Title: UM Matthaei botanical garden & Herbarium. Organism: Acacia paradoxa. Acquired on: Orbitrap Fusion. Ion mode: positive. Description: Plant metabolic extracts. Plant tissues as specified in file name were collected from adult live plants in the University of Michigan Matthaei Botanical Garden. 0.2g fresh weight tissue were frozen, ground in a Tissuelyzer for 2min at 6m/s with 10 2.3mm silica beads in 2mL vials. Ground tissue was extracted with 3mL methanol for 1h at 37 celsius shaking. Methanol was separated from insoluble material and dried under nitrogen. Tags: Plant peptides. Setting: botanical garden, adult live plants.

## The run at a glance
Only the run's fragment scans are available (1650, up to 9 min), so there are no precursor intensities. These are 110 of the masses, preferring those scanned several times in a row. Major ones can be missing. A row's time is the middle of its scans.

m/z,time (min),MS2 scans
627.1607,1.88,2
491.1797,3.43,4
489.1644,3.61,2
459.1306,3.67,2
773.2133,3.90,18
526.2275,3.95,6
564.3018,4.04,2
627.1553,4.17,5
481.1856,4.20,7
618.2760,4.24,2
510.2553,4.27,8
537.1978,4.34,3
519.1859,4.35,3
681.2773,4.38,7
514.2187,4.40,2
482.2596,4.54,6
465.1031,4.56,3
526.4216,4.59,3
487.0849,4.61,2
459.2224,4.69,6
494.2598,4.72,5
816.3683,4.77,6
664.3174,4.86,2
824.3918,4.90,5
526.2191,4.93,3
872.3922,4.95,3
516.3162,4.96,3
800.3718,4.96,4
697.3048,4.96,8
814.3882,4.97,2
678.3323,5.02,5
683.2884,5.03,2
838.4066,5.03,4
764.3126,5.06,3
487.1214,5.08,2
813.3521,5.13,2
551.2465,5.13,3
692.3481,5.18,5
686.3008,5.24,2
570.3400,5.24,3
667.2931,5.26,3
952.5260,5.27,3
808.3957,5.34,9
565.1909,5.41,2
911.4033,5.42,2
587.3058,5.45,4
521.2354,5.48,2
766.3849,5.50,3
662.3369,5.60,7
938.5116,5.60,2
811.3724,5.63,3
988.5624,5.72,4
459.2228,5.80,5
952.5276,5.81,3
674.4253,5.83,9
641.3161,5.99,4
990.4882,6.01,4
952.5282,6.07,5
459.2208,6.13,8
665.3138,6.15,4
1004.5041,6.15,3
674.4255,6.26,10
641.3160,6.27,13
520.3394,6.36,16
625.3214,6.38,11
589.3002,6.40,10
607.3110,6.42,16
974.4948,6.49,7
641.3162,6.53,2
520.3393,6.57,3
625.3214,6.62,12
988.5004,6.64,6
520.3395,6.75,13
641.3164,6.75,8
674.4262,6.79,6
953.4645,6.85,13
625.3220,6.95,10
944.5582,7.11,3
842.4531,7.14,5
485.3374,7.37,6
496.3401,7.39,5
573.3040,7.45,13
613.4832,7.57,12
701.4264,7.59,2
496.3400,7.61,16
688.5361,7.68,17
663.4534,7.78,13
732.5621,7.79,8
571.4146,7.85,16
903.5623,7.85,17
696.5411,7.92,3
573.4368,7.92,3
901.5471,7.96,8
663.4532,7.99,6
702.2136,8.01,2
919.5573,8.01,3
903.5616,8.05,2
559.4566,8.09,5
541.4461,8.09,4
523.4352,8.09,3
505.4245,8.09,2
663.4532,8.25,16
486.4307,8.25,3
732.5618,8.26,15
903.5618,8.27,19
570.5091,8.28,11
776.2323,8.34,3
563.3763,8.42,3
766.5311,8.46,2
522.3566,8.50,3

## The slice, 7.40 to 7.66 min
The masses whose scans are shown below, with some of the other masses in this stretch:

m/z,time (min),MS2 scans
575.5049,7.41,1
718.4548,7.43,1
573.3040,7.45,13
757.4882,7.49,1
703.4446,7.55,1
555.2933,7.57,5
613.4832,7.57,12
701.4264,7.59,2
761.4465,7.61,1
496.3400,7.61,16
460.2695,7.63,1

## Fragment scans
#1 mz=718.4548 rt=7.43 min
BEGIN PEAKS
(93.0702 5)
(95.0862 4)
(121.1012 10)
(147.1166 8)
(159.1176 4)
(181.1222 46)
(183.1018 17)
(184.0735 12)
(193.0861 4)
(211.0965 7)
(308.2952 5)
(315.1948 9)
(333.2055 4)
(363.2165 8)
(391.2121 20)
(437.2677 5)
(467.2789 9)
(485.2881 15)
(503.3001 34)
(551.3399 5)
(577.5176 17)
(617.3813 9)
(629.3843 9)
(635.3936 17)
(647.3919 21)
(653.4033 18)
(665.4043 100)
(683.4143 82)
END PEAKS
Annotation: Small ions: 147.1166 C11H15+. Formula: undetermined. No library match.

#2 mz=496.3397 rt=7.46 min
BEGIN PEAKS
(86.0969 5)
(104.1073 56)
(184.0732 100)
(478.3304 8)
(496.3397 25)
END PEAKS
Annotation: LPC 16:0, C24H50NO7P, [M+H]+; lysophosphatidylcholine by its class-specific fragments. The spectrum gives chain length, not branching or attachment site.
Peak assignments:
496.3397 C24H51NO7P+ precursor
478.3304 C24H49NO6P+ (H2O lost)
184.0732 C5H15NO4P+
104.1073 C5H14NO+
86.0969 C5H12N+

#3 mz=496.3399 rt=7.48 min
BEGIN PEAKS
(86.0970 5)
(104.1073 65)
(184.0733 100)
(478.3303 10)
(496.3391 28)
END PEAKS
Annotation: Fragments are those of a lysophosphatidylcholine. Mass fits LPC 16:0, C24H50NO7P, as [M+H]+.
Peak assignments:
496.3391 C24H51NO7P+ precursor
478.3303 C24H49NO6P+ (H2O lost)
184.0733 C5H15NO4P+
104.1073 C5H14NO+
86.0970 C5H12N+

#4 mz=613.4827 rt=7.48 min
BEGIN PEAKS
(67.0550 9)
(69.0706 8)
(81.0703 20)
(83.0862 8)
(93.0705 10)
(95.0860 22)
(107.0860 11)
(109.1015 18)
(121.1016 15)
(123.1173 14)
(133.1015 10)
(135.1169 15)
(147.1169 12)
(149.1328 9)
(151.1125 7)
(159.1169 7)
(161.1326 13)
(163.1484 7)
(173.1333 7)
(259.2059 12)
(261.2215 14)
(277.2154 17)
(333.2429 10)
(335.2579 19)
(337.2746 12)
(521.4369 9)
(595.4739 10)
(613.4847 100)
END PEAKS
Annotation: Ion C39H65O5+, likely [M+H]+ of C39H64O5; structure open. (p = 0.96). Class: Glycerolipids.
Peak assignments:
613.4847 C39H65O5+ precursor
595.4739 C39H63O4+ (H2O lost)
521.4369 C36H57O2+ (C3H8O3 lost)
337.2746 C21H37O3+
335.2579 C21H35O3+
333.2429 C21H33O3+
261.2215 C18H29O+
259.2059 C18H27O+
173.1333 C13H17+
163.1484 C12H19+
161.1326 C12H17+
159.1169 C12H15+
151.1125 C10H15O+
149.1328 C11H17+
147.1169 C11H15+
135.1169 C10H15+
133.1015 C10H13+
123.1173 C9H15+
109.1015 C8H13+
107.0860 C8H11+
95.0860 C7H11+
93.0705 C7H9+
83.0862 C6H11+
81.0703 C6H9+
69.0706 C5H9+
67.0550 C5H7+

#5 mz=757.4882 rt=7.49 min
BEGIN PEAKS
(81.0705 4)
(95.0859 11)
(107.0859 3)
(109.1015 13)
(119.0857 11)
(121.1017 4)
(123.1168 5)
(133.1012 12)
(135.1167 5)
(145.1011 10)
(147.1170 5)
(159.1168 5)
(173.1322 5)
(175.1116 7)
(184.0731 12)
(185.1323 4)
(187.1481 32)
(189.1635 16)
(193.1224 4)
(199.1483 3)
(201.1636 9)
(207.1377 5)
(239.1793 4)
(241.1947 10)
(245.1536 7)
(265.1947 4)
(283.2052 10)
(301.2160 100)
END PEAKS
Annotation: Best ion formula, uncertain: C44H69O10+. (p = 0.80).
Peak assignments:
301.2160 C20H29O2+
283.2052 C20H27O+
245.1536 C16H21O2+
241.1947 C18H25+
207.1377 C13H19O2+
201.1636 C15H21+
189.1635 C14H21+
187.1481 C14H19+
175.1116 C12H15O+
173.1322 C13H17+
159.1168 C12H15+
147.1170 C11H15+
145.1011 C11H13+
135.1167 C10H15+
133.1012 C10H13+
123.1168 C9H15+
119.0857 C9H11+
109.1015 C8H13+
95.0859 C7H11+
81.0705 C6H9+

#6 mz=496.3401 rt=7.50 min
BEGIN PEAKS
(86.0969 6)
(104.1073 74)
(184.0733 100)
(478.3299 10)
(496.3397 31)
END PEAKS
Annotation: [M+H]+ of LPC 16:0, C24H50NO7P (rule-based lipid annotation).
Peak assignments:
496.3397 C24H51NO7P+ precursor
478.3299 C24H49NO6P+ (H2O lost)
184.0733 C5H15NO4P+
104.1073 C5H14NO+
86.0969 C5H12N+

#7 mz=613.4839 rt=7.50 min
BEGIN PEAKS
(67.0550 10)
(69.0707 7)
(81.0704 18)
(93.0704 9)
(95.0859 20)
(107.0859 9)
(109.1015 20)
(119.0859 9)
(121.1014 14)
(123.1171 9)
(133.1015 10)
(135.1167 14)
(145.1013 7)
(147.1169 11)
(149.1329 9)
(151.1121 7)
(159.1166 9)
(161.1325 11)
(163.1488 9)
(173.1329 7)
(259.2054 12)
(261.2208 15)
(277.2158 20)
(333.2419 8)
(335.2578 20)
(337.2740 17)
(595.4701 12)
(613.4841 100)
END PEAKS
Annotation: Ion C39H65O5+, likely [M+H]+ of C39H64O5; structure open. (p = 0.96). Class: Glycerolipids.
Peak assignments:
613.4841 C39H65O5+ precursor
337.2740 C21H37O3+
335.2578 C21H35O3+
333.2419 C21H33O3+
277.2158 C18H29O2+
261.2208 C18H29O+
259.2054 C18H27O+
173.1329 C13H17+
163.1488 C12H19+
161.1325 C12H17+
159.1166 C12H15+
151.1121 C10H15O+
149.1329 C11H17+
147.1169 C11H15+
145.1013 C11H13+
135.1167 C10H15+
133.1015 C10H13+
123.1171 C9H15+
119.0859 C9H11+
109.1015 C8H13+
107.0859 C8H11+
95.0859 C7H11+
93.0704 C7H9+
81.0704 C6H9+
69.0707 C5H9+
67.0550 C5H7+

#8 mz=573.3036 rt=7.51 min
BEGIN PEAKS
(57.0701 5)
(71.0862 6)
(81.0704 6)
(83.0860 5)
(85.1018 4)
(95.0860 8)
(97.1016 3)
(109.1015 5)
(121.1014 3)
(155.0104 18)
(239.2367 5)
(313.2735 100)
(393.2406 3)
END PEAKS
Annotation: Likely the lipid LPI 16:0 (C25H49O12P, [M+H]+). (p = 0.77).
Peak assignments:
313.2735 C19H37O3+
239.2367 C16H31O+
155.0104 C3H8O5P+
109.1015 C8H13+
95.0860 C7H11+
85.1018 C6H13+
83.0860 C6H11+
81.0704 C6H9+
71.0862 C5H11+
57.0701 C4H9+

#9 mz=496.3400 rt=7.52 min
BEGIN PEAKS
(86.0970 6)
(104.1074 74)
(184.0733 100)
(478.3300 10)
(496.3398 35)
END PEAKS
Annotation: Level 3: LPC 16:0 | C24H50NO7P | [M+H]+. The spectrum gives chain length, not branching or attachment site.
Peak assignments:
496.3398 C24H51NO7P+ precursor
478.3300 C24H49NO6P+ (H2O lost)
184.0733 C5H15NO4P+
104.1074 C5H14NO+
86.0970 C5H12N+

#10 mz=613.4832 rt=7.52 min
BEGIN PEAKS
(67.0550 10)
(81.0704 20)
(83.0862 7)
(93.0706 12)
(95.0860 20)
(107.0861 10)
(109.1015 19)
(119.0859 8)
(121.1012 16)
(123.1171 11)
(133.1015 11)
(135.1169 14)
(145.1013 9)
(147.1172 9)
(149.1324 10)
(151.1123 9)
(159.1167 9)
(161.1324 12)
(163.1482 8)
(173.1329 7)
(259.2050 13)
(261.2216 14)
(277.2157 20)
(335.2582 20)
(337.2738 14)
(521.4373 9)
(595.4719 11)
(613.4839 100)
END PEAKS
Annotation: Ion C39H65O5+, likely [M+H]+ of C39H64O5; structure open. (p = 0.96). Class: Glycerolipids.
Peak assignments:
613.4839 C39H65O5+ precursor
595.4719 C39H63O4+ (H2O lost)
521.4373 C36H57O2+ (C3H8O3 lost)
337.2738 C21H37O3+
335.2582 C21H35O3+
277.2157 C18H29O2+
261.2216 C18H29O+
259.2050 C18H27O+
173.1329 C13H17+
163.1482 C12H19+
161.1324 C12H17+
159.1167 C12H15+
151.1123 C10H15O+
149.1324 C11H17+
147.1172 C11H15+
145.1013 C11H13+
135.1169 C10H15+
133.1015 C10H13+
123.1171 C9H15+
119.0859 C9H11+
109.1015 C8H13+
107.0861 C8H11+
95.0860 C7H11+
93.0706 C7H9+
83.0862 C6H11+
81.0704 C6H9+
67.0550 C5H7+

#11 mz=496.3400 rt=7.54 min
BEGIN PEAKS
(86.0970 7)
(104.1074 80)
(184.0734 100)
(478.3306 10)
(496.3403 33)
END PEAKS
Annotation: lysophosphatidylcholine; LPC 16:0; C24H50NO7P; [M+H]+.
Peak assignments:
496.3403 C24H51NO7P+ precursor
478.3306 C24H49NO6P+ (H2O lost)
184.0734 C5H15NO4P+
104.1074 C5H14NO+
86.0970 C5H12N+

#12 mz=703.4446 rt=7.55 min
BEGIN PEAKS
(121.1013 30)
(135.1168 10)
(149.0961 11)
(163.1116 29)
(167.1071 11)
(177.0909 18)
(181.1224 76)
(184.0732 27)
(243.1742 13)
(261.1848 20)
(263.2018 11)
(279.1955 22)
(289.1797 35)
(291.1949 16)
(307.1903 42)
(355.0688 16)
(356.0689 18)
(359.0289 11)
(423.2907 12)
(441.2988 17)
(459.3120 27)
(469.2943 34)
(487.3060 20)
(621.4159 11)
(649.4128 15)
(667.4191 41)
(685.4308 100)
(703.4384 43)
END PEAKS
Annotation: Neutral losses: 3 H2O to 649.4128. Formula candidates: C40H63O10+, score 0.50. Top candidate: [M+H]+ of C40H62O10. If C40H63O10+: assigned product ions: 685.4308 C40H61O9+, 667.4191 C40H59O8+, 649.4128 C40H57O7+, 621.4159 C39H57O6+, 487.3060 C29H43O6+, 469.2943 C29H41O5+, 459.3120 C28H43O5+, 441.2988 C28H41O4+, 423.2907 C28H39O3+, 355.0688 C15H15O10+, 307.1903 C18H27O4+, 291.1949 C18H27O3+, 289.1797 C18H25O3+, 279.1955 C17H27O3+, 263.2018 C17H27O2+, 261.1848 C17H25O2+, 243.1742 C17H23O+, 181.1224 C11H17O2+, 177.0909 C11H13O2+, 167.1071 C10H15O2+, 163.1116 C11H15O+, 149.0961 C10H13O+, 135.1168 C10H15+. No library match.

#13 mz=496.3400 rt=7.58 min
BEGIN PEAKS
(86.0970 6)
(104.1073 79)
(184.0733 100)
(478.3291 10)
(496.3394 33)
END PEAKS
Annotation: Lipid: LPC 16:0 (C24H50NO7P, [M+H]+). The spectrum gives chain length, not branching or attachment site.
Peak assignments:
496.3394 C24H51NO7P+ precursor
478.3291 C24H49NO6P+ (H2O lost)
184.0733 C5H15NO4P+
104.1073 C5H14NO+
86.0970 C5H12N+

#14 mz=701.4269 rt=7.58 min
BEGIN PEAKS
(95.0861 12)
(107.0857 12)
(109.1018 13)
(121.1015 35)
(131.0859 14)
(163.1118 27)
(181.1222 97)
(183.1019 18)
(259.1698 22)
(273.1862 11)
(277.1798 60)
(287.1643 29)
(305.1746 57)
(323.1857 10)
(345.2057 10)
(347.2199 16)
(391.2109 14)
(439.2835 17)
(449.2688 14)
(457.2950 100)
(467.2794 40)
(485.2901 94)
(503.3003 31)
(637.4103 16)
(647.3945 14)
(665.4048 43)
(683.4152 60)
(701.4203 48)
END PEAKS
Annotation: The ion is C40H61O10+. (p = 0.96).
Peak assignments:
701.4203 C40H61O10+ precursor
683.4152 C40H59O9+ (H2O lost)
665.4048 C40H57O8+ (2 H2O lost)
647.3945 C40H55O7+ (3 H2O lost)
637.4103 C39H57O7+ (CH2O2 + H2O lost)
503.3003 C29H43O7+
485.2901 C29H41O6+
467.2794 C29H39O5+
457.2950 C28H41O5+
449.2688 C29H37O4+
439.2835 C28H39O4+
391.2109 C22H31O6+
345.2057 C21H29O4+
323.1857 C18H27O5+
305.1746 C18H25O4+
287.1643 C18H23O3+
277.1798 C17H25O3+
273.1862 C18H25O2+
259.1698 C17H23O2+
183.1019 C10H15O3+
181.1222 C11H17O2+
163.1118 C11H15O+
131.0859 C10H11+
109.1018 C8H13+
107.0857 C8H11+
95.0861 C7H11+

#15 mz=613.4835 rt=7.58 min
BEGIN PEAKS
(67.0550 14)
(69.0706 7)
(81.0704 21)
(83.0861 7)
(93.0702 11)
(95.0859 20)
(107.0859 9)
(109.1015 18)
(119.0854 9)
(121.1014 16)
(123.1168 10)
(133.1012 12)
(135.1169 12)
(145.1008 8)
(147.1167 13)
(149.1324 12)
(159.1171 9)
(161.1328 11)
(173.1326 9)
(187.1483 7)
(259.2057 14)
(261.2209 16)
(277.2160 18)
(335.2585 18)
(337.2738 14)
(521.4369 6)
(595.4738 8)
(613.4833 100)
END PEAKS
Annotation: Ion C39H65O5+, likely [M+H]+ of C39H64O5; structure open. (p = 0.96). Class: Glycerolipids.
Peak assignments:
613.4833 C39H65O5+ precursor
595.4738 C39H63O4+ (H2O lost)
521.4369 C36H57O2+ (C3H8O3 lost)
337.2738 C21H37O3+
335.2585 C21H35O3+
277.2160 C18H29O2+
261.2209 C18H29O+
259.2057 C18H27O+
187.1483 C14H19+
173.1326 C13H17+
161.1328 C12H17+
159.1171 C12H15+
149.1324 C11H17+
147.1167 C11H15+
145.1008 C11H13+
135.1169 C10H15+
133.1012 C10H13+
123.1168 C9H15+
119.0854 C9H11+
109.1015 C8H13+
107.0859 C8H11+
95.0859 C7H11+
93.0702 C7H9+
83.0861 C6H11+
81.0704 C6H9+
69.0706 C5H9+
67.0550 C5H7+

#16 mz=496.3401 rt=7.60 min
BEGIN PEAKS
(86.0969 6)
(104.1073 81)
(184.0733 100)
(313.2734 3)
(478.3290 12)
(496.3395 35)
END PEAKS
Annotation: Level 3: LPC 16:0 | C24H50NO7P | [M+H]+.
Peak assignments:
496.3395 C24H51NO7P+ precursor
478.3290 C24H49NO6P+ (H2O lost)
184.0733 C5H15NO4P+
104.1073 C5H14NO+
86.0969 C5H12N+

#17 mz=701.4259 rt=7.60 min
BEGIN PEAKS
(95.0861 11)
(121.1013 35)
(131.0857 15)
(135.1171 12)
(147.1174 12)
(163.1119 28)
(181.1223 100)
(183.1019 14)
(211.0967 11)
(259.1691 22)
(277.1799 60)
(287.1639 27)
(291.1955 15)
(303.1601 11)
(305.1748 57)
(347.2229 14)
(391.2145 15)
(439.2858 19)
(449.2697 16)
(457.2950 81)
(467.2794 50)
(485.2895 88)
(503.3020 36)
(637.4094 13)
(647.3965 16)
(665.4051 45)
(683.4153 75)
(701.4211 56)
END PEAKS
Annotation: Neutral losses: H2O to 683.4153, 2 H2O to 665.4051, 3 H2O to 647.3965, CH2O2 + H2O to 637.4094. Formula candidates: C40H61O10+, score 0.83. Top candidate: [M+H]+ of C40H60O10. If C40H61O10+: assigned ions: 683.4153 C40H59O9+, 665.4051 C40H57O8+, 647.3965 C40H55O7+, 637.4094 C39H57O7+, 503.3020 C29H43O7+, 485.2895 C29H41O6+, 467.2794 C29H39O5+, 457.2950 C28H41O5+, 449.2697 C29H37O4+, 439.2858 C28H39O4+, 391.2145 C22H31O6+, 347.2229 C21H31O4+, 305.1748 C18H25O4+, 303.1601 C18H23O4+, 291.1955 C18H27O3+, 287.1639 C18H23O3+, 277.1799 C17H25O3+, 259.1691 C17H23O2+, 211.0967 C11H15O4+, 183.1019 C10H15O3+, 181.1223 C11H17O2+, 163.1119 C11H15O+, 147.1174 C11H15+, 135.1171 C10H15+, 131.0857 C10H11+, 95.0861 C7H11+. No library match.

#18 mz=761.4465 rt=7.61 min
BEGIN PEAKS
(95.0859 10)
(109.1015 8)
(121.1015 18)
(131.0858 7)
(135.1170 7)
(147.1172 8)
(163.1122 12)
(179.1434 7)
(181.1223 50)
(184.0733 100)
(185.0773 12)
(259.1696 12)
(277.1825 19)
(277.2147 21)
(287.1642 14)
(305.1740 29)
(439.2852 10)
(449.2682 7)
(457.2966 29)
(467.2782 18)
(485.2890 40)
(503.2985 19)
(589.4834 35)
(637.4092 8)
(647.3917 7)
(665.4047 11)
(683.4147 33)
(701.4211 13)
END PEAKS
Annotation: Small ions: 163.1122 C11H15O+, 147.1172 C11H15+, 135.1170 C10H15+, 131.0858 C10H11+, 109.1015 C8H13+, 95.0859 C7H11+. Formula: undetermined. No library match.

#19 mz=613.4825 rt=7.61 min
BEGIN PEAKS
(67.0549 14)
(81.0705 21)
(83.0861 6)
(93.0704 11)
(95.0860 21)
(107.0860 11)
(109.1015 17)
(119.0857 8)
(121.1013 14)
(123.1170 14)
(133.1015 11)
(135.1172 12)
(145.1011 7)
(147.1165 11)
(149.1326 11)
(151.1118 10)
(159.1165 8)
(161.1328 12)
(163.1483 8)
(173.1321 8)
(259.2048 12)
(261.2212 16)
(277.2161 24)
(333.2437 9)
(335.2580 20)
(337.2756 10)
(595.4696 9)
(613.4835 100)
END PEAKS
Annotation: Best ion formula, uncertain: C39H65O5+.
Peak assignments:
613.4835 C39H65O5+ precursor
337.2756 C21H37O3+
335.2580 C21H35O3+
333.2437 C21H33O3+
277.2161 C18H29O2+
261.2212 C18H29O+
173.1321 C13H17+
163.1483 C12H19+
161.1328 C12H17+
159.1165 C12H15+
151.1118 C10H15O+
149.1326 C11H17+
147.1165 C11H15+
145.1011 C11H13+
135.1172 C10H15+
133.1015 C10H13+
123.1170 C9H15+
119.0857 C9H11+
109.1015 C8H13+
107.0860 C8H11+
95.0860 C7H11+
93.0704 C7H9+
83.0861 C6H11+
81.0705 C6H9+
67.0549 C5H7+

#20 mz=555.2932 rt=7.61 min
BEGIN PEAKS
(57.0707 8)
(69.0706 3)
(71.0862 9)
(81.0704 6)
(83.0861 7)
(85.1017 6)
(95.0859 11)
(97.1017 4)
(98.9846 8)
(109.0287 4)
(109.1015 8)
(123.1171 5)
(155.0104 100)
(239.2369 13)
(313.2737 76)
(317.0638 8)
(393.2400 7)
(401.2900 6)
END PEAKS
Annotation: Likely the lipid LPI 16:0 (C25H49O12P, [M+H-H2O]+). (p = 0.72).
Peak assignments:
401.2900 C22H41O6+
393.2400 C19H38O6P+
317.0638 C9H18O10P+
313.2737 C19H37O3+
239.2369 C16H31O+
155.0104 C3H8O5P+
123.1171 C9H15+
109.1015 C8H13+
109.0287 C6H5O2+
98.9846 H4O4P+
97.1017 C7H13+
95.0859 C7H11+
85.1017 C6H13+
83.0861 C6H11+
81.0704 C6H9+
71.0862 C5H11+
57.0707 C4H9+

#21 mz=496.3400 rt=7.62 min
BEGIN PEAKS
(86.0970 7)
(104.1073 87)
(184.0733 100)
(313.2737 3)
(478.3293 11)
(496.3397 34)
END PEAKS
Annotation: [M+H]+ of LPC 16:0, C24H50NO7P (rule-based lipid annotation). Branching and the place of the chain on the backbone are not determined.
Peak assignments:
496.3397 C24H51NO7P+ precursor
478.3293 C24H49NO6P+ (H2O lost)
184.0733 C5H15NO4P+
104.1073 C5H14NO+
86.0970 C5H12N+

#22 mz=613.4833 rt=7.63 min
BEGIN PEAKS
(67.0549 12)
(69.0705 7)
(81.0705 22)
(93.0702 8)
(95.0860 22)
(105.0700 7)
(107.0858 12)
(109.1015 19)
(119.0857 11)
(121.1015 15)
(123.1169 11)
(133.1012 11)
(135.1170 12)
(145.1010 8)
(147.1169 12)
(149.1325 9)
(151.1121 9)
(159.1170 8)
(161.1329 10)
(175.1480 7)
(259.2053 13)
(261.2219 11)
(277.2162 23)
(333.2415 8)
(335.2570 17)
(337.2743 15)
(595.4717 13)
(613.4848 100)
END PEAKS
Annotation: Ion C39H65O5+, likely [M+H]+ of C39H64O5; structure open. (p = 0.97). Class: Glycerolipids.
Peak assignments:
613.4848 C39H65O5+ precursor
595.4717 C39H63O4+ (H2O lost)
337.2743 C21H37O3+
277.2162 C18H29O2+
261.2219 C18H29O+
259.2053 C18H27O+
175.1480 C13H19+
161.1329 C12H17+
159.1170 C12H15+
151.1121 C10H15O+
149.1325 C11H17+
147.1169 C11H15+
145.1010 C11H13+
135.1170 C10H15+
133.1012 C10H13+
123.1169 C9H15+
119.0857 C9H11+
109.1015 C8H13+
107.0858 C8H11+
105.0700 C8H9+
95.0860 C7H11+
93.0702 C7H9+
81.0705 C6H9+
69.0705 C5H9+
67.0549 C5H7+

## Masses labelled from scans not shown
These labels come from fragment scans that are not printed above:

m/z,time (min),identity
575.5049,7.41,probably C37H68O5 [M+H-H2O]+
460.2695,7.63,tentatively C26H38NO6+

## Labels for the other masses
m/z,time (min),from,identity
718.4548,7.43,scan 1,unassigned
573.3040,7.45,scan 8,"likely LPI 16:0, C25H49O12P [M+H]+"
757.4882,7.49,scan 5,tentatively C44H69O10+
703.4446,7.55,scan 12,unassigned
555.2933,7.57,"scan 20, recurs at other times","likely LPI 16:0, C25H49O12P [M+H-H2O]+ (perhaps background, or a peak's tail)"
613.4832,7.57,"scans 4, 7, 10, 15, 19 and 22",probably C39H64O5 [M+H]+
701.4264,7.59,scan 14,C40H61O10+
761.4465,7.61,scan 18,unassigned
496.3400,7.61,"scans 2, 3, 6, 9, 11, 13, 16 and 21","LPC 16:0, C24H50NO7P [M+H]+"